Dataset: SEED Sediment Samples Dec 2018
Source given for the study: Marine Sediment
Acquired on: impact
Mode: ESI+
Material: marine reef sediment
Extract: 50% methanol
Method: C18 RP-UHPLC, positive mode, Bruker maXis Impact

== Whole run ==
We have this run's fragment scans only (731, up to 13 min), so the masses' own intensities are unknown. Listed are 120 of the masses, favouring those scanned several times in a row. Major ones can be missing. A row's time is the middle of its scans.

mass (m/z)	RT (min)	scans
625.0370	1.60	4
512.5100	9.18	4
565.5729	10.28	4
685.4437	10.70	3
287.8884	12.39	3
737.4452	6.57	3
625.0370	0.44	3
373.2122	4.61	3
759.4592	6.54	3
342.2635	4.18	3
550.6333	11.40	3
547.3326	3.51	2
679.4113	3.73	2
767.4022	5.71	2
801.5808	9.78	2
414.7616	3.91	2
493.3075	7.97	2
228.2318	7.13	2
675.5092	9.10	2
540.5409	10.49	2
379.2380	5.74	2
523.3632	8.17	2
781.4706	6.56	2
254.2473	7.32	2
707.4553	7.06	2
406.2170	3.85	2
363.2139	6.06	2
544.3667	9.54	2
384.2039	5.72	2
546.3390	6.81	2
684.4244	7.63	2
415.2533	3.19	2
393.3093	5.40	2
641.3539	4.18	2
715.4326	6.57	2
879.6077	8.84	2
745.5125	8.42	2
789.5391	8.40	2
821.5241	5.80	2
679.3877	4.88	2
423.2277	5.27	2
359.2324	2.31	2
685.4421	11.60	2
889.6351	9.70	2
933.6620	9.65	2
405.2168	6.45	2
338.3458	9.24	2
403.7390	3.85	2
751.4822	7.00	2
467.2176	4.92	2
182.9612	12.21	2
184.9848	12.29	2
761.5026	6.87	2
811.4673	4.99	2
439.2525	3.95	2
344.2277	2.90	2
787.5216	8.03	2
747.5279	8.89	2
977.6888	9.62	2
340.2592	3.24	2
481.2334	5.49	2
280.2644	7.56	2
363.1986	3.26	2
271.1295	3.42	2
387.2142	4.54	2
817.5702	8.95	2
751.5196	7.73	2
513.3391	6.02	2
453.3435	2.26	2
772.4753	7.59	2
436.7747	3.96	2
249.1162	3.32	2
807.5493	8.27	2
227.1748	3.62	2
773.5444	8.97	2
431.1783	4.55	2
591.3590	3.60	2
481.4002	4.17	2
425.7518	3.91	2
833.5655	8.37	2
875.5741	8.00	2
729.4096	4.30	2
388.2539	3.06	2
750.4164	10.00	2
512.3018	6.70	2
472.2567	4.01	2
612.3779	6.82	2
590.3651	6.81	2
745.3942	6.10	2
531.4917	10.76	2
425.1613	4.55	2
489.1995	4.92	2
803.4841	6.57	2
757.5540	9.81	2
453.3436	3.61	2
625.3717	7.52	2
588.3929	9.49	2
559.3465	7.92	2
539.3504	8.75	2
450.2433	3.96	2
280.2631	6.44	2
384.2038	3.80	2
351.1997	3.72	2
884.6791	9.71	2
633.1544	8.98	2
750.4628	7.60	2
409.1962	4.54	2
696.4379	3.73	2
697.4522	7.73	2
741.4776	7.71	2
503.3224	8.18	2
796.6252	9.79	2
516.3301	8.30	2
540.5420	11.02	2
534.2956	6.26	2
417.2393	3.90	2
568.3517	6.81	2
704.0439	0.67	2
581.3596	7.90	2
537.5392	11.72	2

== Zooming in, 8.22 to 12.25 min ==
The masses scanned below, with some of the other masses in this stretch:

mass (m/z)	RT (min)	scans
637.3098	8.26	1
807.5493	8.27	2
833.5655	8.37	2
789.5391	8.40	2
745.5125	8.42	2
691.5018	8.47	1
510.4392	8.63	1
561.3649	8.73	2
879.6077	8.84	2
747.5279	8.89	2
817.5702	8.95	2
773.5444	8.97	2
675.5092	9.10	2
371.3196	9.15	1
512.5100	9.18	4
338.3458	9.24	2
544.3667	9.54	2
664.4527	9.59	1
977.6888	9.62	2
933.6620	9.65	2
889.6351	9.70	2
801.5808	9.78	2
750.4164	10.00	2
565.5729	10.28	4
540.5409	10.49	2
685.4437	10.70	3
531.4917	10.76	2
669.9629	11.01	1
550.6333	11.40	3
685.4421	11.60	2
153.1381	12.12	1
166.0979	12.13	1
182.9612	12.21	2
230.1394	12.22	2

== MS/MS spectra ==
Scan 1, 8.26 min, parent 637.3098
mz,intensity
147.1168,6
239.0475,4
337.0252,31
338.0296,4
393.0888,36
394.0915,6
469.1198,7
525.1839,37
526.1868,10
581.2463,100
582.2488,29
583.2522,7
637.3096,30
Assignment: Losses from the precursor: C4H8 to 581.2463. Low-mass fragments fit 147.1168 C11H15+. Tentative formulas, best first: C33H46N2NaO9+ 0.22.

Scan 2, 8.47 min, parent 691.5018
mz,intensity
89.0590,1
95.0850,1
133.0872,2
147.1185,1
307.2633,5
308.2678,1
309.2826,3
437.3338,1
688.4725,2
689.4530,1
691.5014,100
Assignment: Low-mass fragments fit 95.0850 C7H11+, 89.0590 C4H9O2+.

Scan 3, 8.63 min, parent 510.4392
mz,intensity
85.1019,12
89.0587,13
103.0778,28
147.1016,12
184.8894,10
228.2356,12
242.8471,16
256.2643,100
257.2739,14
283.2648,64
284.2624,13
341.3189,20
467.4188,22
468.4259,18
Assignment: Losses from the precursor: C2H2O to 468.4259. Low-mass fragments fit 147.1016 C7H15O3+.

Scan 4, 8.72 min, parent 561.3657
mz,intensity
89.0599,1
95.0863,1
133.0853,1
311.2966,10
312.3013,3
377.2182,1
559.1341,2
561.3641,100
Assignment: Low-mass fragments fit 133.0853 C6H13O3+, 89.0599 C4H9O2+.

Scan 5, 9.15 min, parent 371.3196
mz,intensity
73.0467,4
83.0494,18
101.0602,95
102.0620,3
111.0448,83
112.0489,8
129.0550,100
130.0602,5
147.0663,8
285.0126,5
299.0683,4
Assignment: Low-mass fragments fit 147.0663 C7H7N4+, 83.0494 C5H7O+.

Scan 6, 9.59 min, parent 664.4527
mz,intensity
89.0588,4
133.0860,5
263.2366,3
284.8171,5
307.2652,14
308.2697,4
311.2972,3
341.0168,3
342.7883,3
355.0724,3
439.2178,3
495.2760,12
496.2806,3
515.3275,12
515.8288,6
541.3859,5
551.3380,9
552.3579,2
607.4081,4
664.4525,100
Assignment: Low-mass fragments fit 133.0860 C6H13O3+, 89.0588 C4H9O2+.

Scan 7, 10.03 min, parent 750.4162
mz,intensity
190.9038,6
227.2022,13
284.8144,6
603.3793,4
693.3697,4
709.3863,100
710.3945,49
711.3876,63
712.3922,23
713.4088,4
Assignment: Tentative formulas, best first: C50H56NO5+ 0.36.

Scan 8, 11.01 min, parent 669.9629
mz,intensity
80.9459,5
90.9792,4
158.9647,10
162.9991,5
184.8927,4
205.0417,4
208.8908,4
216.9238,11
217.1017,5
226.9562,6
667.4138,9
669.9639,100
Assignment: Likely inorganic or metal-containing ion. (p = 0.65)

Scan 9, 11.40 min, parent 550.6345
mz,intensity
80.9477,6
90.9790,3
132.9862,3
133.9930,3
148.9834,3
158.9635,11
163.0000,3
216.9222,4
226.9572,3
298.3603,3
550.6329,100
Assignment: Likely inorganic or metal-containing ion. (p = 0.65)

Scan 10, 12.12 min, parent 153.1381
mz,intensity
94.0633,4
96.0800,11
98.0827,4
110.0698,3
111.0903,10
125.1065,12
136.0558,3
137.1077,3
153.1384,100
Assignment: The ion is C9H17N2+. (p = 0.92). Likely class: Azepanes. A better scan would help confirm this.
Peak assignments: m/z 96.0800 C6H10N+ loss of C3H7N; m/z 111.0903 C6H11N2+ loss of C3H6; m/z 125.1065 C7H13N2+ loss of C2H4; m/z 137.1077 C8H13N2+ loss of CH4; m/z 153.1384 C9H17N2+ precursor

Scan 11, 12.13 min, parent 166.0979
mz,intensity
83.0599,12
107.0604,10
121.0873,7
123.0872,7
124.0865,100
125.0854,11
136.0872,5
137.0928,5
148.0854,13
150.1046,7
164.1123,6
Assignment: Ion C8H12N3O+, likely [M+H]+ of C8H11N3O; structure open. A better scan would help confirm this. (p = 0.90).
Peak assignments: m/z 83.0599 C4H7N2+ loss of C4H5NO; m/z 107.0604 C6H7N2+ loss of C2H5NO; m/z 124.0865 C6H10N3+ loss of C2H2O; m/z 136.0872 C7H10N3+ loss of CH2O; m/z 148.0854 C8H10N3+ loss of H2O

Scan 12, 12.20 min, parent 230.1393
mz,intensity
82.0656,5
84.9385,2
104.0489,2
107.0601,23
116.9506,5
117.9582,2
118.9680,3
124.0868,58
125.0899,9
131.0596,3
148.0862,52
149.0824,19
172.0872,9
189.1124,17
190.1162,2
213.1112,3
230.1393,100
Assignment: The ion is C12H16N5+. (p = 1.00). Likely class: Diazines.
Peak assignments: m/z 82.0656 C5H8N+; m/z 104.0489 C7H6N+; m/z 107.0601 C6H7N2+; m/z 124.0868 C6H10N3+; m/z 131.0596 C8H7N2+ loss of C4H9N3; m/z 148.0862 C8H10N3+ loss of C4H6N2; m/z 149.0824 C7H9N4+ loss of C5H7N; m/z 172.0872 C10H10N3+ loss of C2H6N2; m/z 189.1124 C10H13N4+ loss of C2H3N; m/z 230.1393 C12H16N5+ precursor

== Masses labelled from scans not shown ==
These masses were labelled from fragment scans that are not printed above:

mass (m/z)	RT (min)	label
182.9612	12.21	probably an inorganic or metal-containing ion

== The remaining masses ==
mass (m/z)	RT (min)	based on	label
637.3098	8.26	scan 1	unlabelled
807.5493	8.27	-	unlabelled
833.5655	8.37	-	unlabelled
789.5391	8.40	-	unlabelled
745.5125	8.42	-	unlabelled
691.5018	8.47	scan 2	unlabelled
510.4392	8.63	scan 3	unlabelled
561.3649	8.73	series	likely a PEG-type polymer or detergent, one of a series with steps of C2H4O
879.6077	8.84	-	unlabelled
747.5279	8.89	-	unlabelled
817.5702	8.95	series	likely a PEG-type polymer or detergent, one of a series with steps of C2H4O
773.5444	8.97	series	likely a PEG-type polymer or detergent, one of a series with steps of C2H4O
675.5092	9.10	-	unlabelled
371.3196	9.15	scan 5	unlabelled
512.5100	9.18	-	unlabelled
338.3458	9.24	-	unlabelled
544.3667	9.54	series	likely a PEG-type polymer or detergent, one of a series with steps of C2H4O
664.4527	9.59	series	likely a PEG-type polymer or detergent, one of a series with steps of C2H4O
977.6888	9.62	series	likely a PEG-type polymer or detergent, one of a series with steps of C2H4O
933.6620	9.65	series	likely a PEG-type polymer or detergent, one of a series with steps of C2H4O
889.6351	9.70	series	likely a PEG-type polymer or detergent, one of a series with steps of C2H4O
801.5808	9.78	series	likely a PEG-type polymer or detergent, one of a series with steps of C2H4O
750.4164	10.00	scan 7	unlabelled
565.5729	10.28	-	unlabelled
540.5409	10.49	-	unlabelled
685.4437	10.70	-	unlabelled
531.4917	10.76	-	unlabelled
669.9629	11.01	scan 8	probably an inorganic or metal-containing ion
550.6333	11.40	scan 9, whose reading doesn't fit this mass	unlabelled
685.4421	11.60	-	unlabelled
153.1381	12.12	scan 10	probably C9H17N2+
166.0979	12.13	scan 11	probably C8H11N3O [M+H]+
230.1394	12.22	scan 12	C12H16N5+